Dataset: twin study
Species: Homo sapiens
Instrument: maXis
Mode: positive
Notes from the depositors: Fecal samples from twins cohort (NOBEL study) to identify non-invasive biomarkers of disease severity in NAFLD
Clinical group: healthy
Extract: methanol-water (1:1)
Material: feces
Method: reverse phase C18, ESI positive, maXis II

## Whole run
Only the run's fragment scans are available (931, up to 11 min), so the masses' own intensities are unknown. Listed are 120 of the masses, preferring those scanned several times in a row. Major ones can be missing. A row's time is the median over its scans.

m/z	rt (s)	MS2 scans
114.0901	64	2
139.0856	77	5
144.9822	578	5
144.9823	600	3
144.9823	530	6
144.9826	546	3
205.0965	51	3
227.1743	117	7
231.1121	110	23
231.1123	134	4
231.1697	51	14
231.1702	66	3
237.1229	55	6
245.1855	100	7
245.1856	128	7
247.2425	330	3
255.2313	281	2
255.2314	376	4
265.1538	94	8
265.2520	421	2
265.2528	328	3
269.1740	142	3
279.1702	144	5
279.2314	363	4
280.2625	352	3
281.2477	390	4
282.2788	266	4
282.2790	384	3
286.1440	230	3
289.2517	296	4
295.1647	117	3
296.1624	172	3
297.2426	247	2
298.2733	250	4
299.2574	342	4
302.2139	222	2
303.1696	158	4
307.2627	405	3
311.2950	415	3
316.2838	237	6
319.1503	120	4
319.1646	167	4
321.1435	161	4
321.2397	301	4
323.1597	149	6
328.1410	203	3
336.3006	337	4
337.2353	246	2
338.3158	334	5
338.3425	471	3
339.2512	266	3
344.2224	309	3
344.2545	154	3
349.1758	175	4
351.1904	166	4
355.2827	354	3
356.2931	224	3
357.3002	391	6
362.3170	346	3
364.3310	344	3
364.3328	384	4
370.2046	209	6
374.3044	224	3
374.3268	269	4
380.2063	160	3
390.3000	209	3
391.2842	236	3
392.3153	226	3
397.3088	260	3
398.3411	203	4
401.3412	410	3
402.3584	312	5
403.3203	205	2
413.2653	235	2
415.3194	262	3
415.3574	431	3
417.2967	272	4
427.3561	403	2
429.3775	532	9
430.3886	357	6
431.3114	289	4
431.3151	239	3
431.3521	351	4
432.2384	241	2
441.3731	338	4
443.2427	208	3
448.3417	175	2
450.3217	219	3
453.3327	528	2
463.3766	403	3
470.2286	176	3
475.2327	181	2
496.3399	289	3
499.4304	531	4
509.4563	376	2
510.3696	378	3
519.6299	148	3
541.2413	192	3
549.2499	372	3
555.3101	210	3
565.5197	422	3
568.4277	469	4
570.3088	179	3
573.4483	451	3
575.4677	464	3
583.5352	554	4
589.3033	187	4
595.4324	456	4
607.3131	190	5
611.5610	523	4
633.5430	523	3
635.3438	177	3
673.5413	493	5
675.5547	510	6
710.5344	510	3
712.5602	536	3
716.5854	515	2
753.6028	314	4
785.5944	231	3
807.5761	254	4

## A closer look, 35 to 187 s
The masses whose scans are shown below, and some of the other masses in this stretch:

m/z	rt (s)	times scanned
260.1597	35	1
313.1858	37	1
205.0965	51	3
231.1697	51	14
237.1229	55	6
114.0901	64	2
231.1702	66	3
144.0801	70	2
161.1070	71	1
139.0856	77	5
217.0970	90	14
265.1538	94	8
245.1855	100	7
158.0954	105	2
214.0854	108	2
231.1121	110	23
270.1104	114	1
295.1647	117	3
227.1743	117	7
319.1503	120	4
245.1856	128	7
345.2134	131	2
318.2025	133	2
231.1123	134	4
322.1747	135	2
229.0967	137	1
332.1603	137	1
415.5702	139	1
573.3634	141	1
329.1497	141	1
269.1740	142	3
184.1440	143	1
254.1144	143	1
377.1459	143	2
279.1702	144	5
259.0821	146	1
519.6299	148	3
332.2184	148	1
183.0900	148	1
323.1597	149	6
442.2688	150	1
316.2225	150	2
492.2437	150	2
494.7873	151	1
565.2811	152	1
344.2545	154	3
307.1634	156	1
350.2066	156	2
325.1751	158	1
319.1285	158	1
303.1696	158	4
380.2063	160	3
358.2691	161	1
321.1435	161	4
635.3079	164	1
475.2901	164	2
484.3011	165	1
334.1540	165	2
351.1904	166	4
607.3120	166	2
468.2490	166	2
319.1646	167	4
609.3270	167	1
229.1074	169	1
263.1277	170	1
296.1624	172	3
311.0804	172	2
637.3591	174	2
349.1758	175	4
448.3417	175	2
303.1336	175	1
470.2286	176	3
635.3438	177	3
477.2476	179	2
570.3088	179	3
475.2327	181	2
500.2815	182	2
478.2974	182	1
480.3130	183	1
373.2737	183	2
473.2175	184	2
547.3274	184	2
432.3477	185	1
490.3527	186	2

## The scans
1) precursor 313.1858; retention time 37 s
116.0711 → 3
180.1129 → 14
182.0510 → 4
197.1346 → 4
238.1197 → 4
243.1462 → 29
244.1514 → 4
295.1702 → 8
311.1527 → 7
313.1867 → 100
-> Ranked ion formulas (unconfirmed): C14H25N4O4+, score 0.08.

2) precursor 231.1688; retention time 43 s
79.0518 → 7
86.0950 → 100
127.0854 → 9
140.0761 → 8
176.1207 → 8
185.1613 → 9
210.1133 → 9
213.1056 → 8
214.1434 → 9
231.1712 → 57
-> Ranked ion formulas (unconfirmed): C11H23N2O3+, score 0.53. The first would be C11H22N2O3 as [M+H]+. If C11H23N2O3+: fragment formulas: 214.1434 C11H20NO3+, 127.0854 C6H11N2O+, 86.0950 C5H12N+. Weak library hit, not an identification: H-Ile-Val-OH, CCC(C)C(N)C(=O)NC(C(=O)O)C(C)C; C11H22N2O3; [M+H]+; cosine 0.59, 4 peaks.

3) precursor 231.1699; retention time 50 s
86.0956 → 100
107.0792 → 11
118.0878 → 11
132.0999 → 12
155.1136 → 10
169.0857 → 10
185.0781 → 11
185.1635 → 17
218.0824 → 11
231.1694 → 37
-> Ion C11H23N2O3+, likely [M+H]+ of C11H22N2O3; structure open.
Chance of each structure for C11H22N2O3 [M+H]+:
H-Ile-Val-OH, CCC(C)C(N)C(=O)NC(C(=O)O)C(C)C: 0.10
Leucylvaline, CC(C)CC(N)C(=O)NC(C(=O)O)C(C)C: 0.07
other: 0.83
Peak formulas, by exact mass:
86.0956 = C5H12N+
185.1635 = C10H21N2O+ (loss of CH2O2)
231.1694 = precursor

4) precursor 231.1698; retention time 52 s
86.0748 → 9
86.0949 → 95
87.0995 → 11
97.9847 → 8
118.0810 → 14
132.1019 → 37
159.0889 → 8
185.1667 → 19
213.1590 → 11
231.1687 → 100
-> Ion C11H23N2O3+, likely [M+H]+ of C11H22N2O3; structure open.
Peak formulas, by exact mass:
86.0949 = C5H12N+
132.1019 = C6H14NO2+ (loss of C5H9NO)
213.1590 = C11H21N2O2+ (loss of H2O)
231.1687 = precursor

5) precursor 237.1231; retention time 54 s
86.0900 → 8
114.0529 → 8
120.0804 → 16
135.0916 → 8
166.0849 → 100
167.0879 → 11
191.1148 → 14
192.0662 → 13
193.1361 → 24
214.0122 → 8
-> Ion C12H17N2O3+, likely [M+H]+ of C12H16N2O3; structure open.
Chance of each structure for C12H16N2O3 [M+H]+:
Ala-phe, CC(N)C(=O)NC(Cc1ccccc1)C(=O)O: 0.38
beta-Ala-Phe, NCCC(=O)NC(Cc1ccccc1)C(=O)O: 0.14
other: 0.48
Peak formulas, by exact mass:
120.0804 = C8H10N+
135.0916 = C8H11N2+
166.0849 = C9H12NO2+ (loss of C3H5NO)

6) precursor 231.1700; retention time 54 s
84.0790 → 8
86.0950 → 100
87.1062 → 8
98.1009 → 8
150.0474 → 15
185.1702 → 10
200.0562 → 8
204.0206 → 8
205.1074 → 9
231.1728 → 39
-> Ion C11H23N2O3+, likely [M+H]+ of C11H22N2O3; structure open. Class: Carboxylic acids and derivatives.
Peak formulas, by exact mass:
86.0950 = C5H12N+

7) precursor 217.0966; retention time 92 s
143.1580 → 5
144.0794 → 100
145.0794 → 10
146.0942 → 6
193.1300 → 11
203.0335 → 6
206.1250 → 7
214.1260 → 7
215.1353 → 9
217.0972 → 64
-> Ion C12H13N2O2+, likely [M+H]+ of C12H12N2O2; structure open.
Peak formulas, by exact mass:
144.0794 = C10H10N+ (loss of C2H3NO2)
217.0972 = precursor

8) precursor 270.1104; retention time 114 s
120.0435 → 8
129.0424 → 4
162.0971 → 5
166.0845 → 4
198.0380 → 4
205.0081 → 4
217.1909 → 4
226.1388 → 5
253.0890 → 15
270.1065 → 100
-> Tentative composition C14H17NNaO3+. Another ion of the same compound would help confirm this.

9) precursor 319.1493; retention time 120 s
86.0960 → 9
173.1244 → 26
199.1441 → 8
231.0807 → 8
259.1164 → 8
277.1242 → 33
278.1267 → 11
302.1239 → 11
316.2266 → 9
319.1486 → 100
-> By mass alone: 86.0960 C5H12N+.

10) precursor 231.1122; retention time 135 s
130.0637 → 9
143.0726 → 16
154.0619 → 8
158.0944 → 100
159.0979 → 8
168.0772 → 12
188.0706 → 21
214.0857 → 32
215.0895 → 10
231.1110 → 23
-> Level 2: Tetrahydroharman-3-carboxylic acid | C13H14N2O2 | [M+H]+ | CC1NC(C(=O)O)Cc2c1[nH]c1ccccc21.
Peak formulas, by exact mass:
130.0637 = C9H8N+ indolylmethyl (quinolinium)
143.0726 = C10H9N+•
158.0944 = C11H12N+ (loss of C2H3NO2)
188.0706 = C11H10NO2+ (loss of C2H5N)
214.0857 = C13H12NO2+ (loss of NH3)
231.1110 = precursor

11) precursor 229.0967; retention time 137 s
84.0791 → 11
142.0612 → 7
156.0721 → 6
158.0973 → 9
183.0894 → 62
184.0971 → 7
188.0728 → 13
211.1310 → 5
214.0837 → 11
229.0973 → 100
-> Ion C13H13N2O2+, likely [M+H]+ of C13H12N2O2; structure open.
Peak formulas, by exact mass:
183.0894 = C12H11N2+ (loss of CH2O2)
229.0973 = precursor

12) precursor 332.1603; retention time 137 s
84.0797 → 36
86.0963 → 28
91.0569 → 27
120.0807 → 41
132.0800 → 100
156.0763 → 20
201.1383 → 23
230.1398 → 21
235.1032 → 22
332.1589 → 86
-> By mass alone: 132.0800 C9H10N+, 120.0807 C8H10N+, 86.0963 C5H12N+, 84.0797 C5H10N+. Ranked ion formulas (unconfirmed): C17H22N3O4+, score 0.44.

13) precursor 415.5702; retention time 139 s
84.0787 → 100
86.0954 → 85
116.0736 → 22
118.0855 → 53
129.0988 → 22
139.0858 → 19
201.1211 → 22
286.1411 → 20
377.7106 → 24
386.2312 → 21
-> By mass alone: 118.0855 C5H12NO2+, 86.0954 C5H12N+.

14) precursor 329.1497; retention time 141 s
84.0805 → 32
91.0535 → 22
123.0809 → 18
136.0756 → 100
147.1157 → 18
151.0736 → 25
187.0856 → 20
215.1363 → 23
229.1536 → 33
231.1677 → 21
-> Tentative composition C18H21N2O4+.

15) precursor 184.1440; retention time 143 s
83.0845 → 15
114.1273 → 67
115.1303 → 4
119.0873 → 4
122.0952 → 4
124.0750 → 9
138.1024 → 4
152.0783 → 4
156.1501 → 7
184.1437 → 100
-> Tentative composition C9H18N3O+. Another ion of the same compound would help confirm this.
Peak formulas, by exact mass:
83.0845 = C6H11+
114.1273 = C7H16N+ (loss of C2H2N2O)
122.0952 = C8H12N+ (loss of CH6N2O)
124.0750 = C7H10NO+ (loss of C2H8N2)
138.1024 = C7H12N3+ (loss of C2H6O)
184.1437 = precursor

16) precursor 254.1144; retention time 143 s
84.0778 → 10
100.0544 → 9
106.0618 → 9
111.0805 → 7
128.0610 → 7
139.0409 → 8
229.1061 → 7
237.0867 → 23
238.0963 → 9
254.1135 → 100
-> Mass differences fit NH3 to 237.0867. By mass alone: 111.0805 C7H11O+.

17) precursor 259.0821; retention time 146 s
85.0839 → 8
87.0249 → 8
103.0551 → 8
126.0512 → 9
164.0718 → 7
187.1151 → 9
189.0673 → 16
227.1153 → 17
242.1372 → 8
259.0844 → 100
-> Unassigned.

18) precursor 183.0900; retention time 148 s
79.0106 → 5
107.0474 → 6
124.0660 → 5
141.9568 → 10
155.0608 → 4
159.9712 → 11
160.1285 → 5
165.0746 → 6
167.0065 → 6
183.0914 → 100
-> Unknown.

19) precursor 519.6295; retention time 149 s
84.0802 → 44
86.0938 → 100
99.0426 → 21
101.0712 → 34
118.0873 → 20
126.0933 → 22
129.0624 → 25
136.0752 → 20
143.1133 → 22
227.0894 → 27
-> By mass alone: 136.0752 C8H10NO+, 101.0712 C4H9N2O+, 84.0802 C5H10N+.

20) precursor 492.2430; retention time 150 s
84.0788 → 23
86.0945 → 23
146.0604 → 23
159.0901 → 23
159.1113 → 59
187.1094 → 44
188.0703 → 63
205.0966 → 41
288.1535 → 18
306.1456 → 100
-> Ion C23H34N5O7+, likely [M+H]+ of C23H33N5O7; structure open.
Chance of each structure for C23H33N5O7 [M+H]+:
CC(C)C(NC(=O)C(N)CO)C(=O)NC(C(=O)NC(Cc1c[nH]c2ccccc12)C(=O)O)C(C)O (in silico): 0.18
other: 0.82
Peak formulas, by exact mass:
159.0901 = C10H11N2+
159.1113 = C7H15N2O2+
188.0703 = C11H10NO2+
205.0966 = C11H13N2O2+
288.1535 = C12H22N3O5+
306.1456 = C20H20NO2+

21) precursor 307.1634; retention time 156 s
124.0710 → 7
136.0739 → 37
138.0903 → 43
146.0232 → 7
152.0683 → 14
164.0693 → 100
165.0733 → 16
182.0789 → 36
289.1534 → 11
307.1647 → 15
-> Composition C16H23N2O4+; not identified further.
Peak formulas, by exact mass:
136.0739 = C8H10NO+
138.0903 = C8H12NO+
164.0693 = C9H10NO2+
289.1534 = C16H21N2O3+ (loss of H2O)
307.1647 = precursor

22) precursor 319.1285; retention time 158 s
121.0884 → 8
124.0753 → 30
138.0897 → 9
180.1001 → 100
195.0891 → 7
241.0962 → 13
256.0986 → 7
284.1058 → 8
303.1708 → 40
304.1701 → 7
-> By mass alone: 124.0753 C7H10NO+.

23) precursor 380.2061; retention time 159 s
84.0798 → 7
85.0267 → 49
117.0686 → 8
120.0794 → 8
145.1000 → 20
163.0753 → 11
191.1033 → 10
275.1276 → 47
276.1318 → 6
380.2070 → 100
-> Ion C20H30NO6+, likely [M+H]+ of C20H29NO6; structure open.
Peak formulas, by exact mass:
84.0798 = C5H10N+
117.0686 = C9H9+
120.0794 = C8H10N+
145.1000 = C11H13+
163.0753 = C10H11O2+
275.1276 = C16H19O4+
380.2070 = precursor

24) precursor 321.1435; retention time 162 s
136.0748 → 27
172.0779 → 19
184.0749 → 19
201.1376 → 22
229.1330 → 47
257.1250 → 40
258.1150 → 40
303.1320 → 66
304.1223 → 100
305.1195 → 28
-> Tentative composition C16H21N2O5+. A better scan would help confirm this.
Peak formulas, by exact mass:
136.0748 = C8H10NO+
184.0749 = C12H10NO+
201.1376 = C13H17N2+
229.1330 = C14H17N2O+ (loss of C2H4O4)
257.1250 = C12H19NO5+•
303.1320 = C16H19N2O4+ (loss of H2O)

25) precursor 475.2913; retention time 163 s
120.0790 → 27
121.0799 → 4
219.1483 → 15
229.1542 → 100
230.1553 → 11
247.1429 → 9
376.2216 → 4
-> Ion C25H39N4O5+, likely [M+H]+ of C25H38N4O5; structure open.
Chance of each structure for C25H38N4O5 [M+H]+:
CCC(C)C(NC(=O)C1CCCN1C(=O)C(Cc1ccccc1)NC(=O)C(N)C(C)C)C(=O)O (in silico): 0.12
CC(C)CC(NC(=O)C1CCCN1C(=O)C(Cc1ccccc1)NC(=O)C(N)C(C)C)C(=O)O (in silico): 0.05
other: 0.83
Peak formulas, by exact mass:
120.0790 = C8H10N+
219.1483 = C13H19N2O+
229.1542 = C11H21N2O3+
247.1429 = C14H19N2O2+
376.2216 = C20H30N3O4+ (loss of C5H9NO)

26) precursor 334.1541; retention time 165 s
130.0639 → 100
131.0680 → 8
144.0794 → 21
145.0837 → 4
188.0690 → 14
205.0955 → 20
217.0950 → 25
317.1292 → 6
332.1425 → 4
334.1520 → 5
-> Level 3: C20H19N3O2 | [M+H]+ | O=C(O)C(Cc1c[nH]c2ccccc12)NCc1c[nH]c2ccccc12 or isomer.
Peak formulas, by exact mass:
130.0639 = C9H8N+
144.0794 = C10H10N+
188.0690 = C11H10NO2+
205.0955 = C11H13N2O2+
217.0950 = C12H13N2O2+
334.1520 = precursor

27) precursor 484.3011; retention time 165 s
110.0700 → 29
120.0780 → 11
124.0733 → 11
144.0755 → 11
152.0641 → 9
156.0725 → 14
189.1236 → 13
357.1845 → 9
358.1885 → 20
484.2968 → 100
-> By mass alone: 144.0755 C5H10N3O2+, 110.0700 C5H8N3+.

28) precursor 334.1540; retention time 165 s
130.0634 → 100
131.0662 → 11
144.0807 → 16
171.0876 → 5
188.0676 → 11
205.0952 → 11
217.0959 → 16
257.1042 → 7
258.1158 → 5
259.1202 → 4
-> C20H19N3O2, [M+H]+: O=C(O)C(Cc1c[nH]c2ccccc12)NCc1c[nH]c2ccccc12 or an isomer (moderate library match).
Peak formulas, by exact mass:
130.0634 = C9H8N+
144.0807 = C10H10N+
205.0952 = C11H13N2O2+
217.0959 = C12H13N2O2+

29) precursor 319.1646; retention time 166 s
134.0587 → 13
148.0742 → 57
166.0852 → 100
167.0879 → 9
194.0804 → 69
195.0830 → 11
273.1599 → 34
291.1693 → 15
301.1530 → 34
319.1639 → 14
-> Composition C17H23N2O4+; not identified further.
Peak formulas, by exact mass:
134.0587 = C8H8NO+
148.0742 = C9H10NO+
166.0852 = C9H12NO2+
194.0804 = C10H12NO3+
273.1599 = C16H21N2O2+ (loss of CH2O2)
291.1693 = C16H23N2O3+ (loss of CO)
301.1530 = C17H21N2O3+ (loss of H2O)
319.1639 = precursor

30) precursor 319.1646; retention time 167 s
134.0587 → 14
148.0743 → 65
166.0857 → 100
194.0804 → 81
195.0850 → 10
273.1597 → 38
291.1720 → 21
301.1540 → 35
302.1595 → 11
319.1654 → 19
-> Composition C17H23N2O4+; not identified further.
Peak formulas, by exact mass:
134.0587 = C8H8NO+
148.0743 = C9H10NO+
166.0857 = C9H12NO2+
194.0804 = C10H12NO3+
273.1597 = C16H21N2O2+ (loss of CH2O2)
301.1540 = C17H21N2O3+ (loss of H2O)
319.1654 = precursor

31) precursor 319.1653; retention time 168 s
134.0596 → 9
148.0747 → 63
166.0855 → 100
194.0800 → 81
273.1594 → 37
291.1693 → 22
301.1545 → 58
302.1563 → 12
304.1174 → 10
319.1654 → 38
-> Composition C17H23N2O4+; not identified further.
Peak formulas, by exact mass:
134.0596 = C8H8NO+
148.0747 = C9H10NO+
166.0855 = C9H12NO2+
194.0800 = C10H12NO3+
273.1594 = C16H21N2O2+ (loss of CH2O2)
291.1693 = C16H23N2O3+ (loss of CO)
301.1545 = C17H21N2O3+ (loss of H2O)
319.1654 = precursor

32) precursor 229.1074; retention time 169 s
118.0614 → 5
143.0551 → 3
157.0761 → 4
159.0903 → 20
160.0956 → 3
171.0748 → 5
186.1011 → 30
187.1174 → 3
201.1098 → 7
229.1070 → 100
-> Tentative composition C12H13N4O+. This spectrum alone may not be enough to confirm it.
Peak formulas, by exact mass:
157.0761 = C10H9N2+ (loss of C2H4N2O)
159.0903 = C10H11N2+ (loss of C2H2N2O)
186.1011 = C11H12N3+ (loss of HNCO)
229.1070 = precursor

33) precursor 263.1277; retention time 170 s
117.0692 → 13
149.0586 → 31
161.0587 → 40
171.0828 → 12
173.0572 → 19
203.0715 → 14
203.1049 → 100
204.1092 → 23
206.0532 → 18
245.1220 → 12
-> Composition C15H19O4+; not identified further. A better scan would help confirm this.
Peak formulas, by exact mass:
117.0692 = C9H9+
149.0586 = C9H9O2+
161.0587 = C10H9O2+
203.1049 = C13H15O2+ (loss of C2H4O2)

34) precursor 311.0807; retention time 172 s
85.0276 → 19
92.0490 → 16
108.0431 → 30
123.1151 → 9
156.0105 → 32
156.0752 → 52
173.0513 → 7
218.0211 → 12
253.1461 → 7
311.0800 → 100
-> [M+H]+ of C12H14N4O4S. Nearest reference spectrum Sulfadimethoxine, COc1cc(NS(=O)(=O)c2ccc(N)cc2)nc(OC)n1; the fit is partial, so an isomer is as likely. Alternative with the same formula: Sulfadoxine (COc1ncnc(NS(=O)(=O)c2ccc(N)cc2)c1OC).
Peak formulas, by exact mass:
92.0490 = C6H6N+
108.0431 = C6H6NO+
156.0105 = C6H6NO2S+
156.0752 = C6H10N3O2+
218.0211 = C6H8N3O4S+ (loss of C6H7N)
311.0800 = precursor

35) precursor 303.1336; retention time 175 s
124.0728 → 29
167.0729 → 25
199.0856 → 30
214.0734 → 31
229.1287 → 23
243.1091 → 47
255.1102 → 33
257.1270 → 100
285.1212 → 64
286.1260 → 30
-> Ion C16H19N2O4+, likely [M+H]+ of C16H18N2O4; structure open.

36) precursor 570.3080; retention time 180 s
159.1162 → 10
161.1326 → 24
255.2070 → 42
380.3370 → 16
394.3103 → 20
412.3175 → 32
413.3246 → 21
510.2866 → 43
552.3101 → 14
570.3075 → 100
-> Ion C29H48NO8S+, likely [M+H]+ of C29H47NO8S; structure open. A better scan would help confirm this.
Peak formulas, by exact mass:
159.1162 = C12H15+
161.1326 = C12H17+
412.3175 = C27H42NO2+
413.3246 = C24H45O5+
510.2866 = C27H44NO6S+ (loss of C2H4O2)
570.3075 = precursor

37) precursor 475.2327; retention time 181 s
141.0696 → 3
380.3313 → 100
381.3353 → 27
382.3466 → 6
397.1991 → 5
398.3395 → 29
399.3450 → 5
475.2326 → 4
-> Composition C26H35O8+; not identified further. A better scan would help confirm this. Some main peaks are unassigned, so the spectrum may be mixed.

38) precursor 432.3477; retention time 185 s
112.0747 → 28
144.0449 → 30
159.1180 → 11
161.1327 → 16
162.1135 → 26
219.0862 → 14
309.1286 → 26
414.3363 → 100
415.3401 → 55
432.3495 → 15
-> Composition C27H46NO3+; not identified further.
Peak formulas, by exact mass:
112.0747 = C6H10NO+
414.3363 = C27H44NO2+ (loss of H2O)
415.3401 = C27H45NO2+•
432.3495 = precursor

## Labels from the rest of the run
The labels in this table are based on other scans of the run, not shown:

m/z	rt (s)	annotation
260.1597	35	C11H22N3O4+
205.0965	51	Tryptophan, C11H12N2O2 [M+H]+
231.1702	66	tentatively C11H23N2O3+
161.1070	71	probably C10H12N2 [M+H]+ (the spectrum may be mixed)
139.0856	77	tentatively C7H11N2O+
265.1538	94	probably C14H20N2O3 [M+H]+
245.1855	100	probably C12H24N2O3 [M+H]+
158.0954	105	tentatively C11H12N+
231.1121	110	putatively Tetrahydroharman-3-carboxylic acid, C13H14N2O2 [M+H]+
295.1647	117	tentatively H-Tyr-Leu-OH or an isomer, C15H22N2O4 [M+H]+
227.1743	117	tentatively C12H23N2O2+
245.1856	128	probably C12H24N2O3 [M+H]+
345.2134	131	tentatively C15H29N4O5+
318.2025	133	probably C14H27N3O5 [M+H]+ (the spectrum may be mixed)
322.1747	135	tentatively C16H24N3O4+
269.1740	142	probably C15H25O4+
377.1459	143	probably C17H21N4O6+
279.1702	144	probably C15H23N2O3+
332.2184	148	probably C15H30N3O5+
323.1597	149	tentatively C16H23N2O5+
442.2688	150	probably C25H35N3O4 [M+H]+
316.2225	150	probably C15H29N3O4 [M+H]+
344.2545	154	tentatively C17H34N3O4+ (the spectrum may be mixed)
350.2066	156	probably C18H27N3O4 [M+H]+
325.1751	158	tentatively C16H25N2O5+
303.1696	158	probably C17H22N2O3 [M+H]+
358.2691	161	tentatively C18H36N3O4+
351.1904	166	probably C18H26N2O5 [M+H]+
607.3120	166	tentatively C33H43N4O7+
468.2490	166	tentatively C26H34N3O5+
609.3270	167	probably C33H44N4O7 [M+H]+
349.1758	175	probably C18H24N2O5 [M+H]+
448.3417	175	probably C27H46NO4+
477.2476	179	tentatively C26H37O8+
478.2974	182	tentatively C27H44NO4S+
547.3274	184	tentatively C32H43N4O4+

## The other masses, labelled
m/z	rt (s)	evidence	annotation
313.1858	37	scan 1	not assigned
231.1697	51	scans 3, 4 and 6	probably C11H22N2O3 [M+H]+
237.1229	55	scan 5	probably C12H16N2O3 [M+H]+
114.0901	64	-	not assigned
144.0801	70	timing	probably [M+H-NH3]+ of the molecule that gives 161.1070 (C10H12N2)
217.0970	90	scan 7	probably C12H12N2O2 [M+H]+
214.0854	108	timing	probably [M+H-NH3]+ of the molecule that gives 231.1121 (putatively Tetrahydroharman-3-carboxylic acid)
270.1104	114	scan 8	tentatively C14H17NNaO3+
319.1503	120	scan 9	not assigned
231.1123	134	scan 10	putatively Tetrahydroharman-3-carboxylic acid, C13H14N2O2 [M+H]+
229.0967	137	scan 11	probably C13H12N2O2 [M+H]+
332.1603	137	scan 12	not assigned
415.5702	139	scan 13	not assigned
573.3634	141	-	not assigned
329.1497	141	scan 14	tentatively C18H21N2O4+
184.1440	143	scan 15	tentatively C9H18N3O+
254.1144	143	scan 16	not assigned
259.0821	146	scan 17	not assigned
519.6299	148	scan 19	not assigned
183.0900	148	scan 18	not assigned
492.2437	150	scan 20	probably C23H33N5O7 [M+H]+
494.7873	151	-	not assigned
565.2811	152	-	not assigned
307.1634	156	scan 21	C16H23N2O4+
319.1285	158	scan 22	not assigned
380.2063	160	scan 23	probably C20H29NO6 [M+H]+
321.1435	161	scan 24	tentatively C16H21N2O5+
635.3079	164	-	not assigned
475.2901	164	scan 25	probably C25H38N4O5 [M+H]+
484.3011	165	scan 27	not assigned
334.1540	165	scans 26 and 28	tentatively O=C(O)C(Cc1c[nH]c2ccccc12)NCc1c[nH]c2ccccc12 or an isomer, C20H19N3O2 [M+H]+
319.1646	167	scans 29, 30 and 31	C17H23N2O4+
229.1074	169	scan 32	tentatively C12H13N4O+
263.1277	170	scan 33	probably C15H19O4+
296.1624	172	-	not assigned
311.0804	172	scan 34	tentatively Sulfadimethoxine or an isomer, C12H14N4O4S [M+H]+, often an added standard
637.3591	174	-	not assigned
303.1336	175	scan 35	probably C16H18N2O4 [M+H]+
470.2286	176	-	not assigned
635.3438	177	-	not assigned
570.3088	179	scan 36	probably C29H47NO8S [M+H]+
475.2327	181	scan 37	probably C26H35O8+ (the spectrum may be mixed)
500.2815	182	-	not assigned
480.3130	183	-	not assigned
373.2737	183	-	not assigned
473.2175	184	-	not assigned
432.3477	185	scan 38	C27H46NO3+
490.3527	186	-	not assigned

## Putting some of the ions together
- At 71 s, 2 masses probably come from one molecule, C10H12N2: 161.1070 [M+H]+ and 144.0801 [M+H-NH3]+.
- At 110 s, 2 masses probably come from one molecule, putatively Tetrahydroharman-3-carboxylic acid (C13H14N2O2): 231.1121 [M+H]+ and 214.0854 [M+H-NH3]+.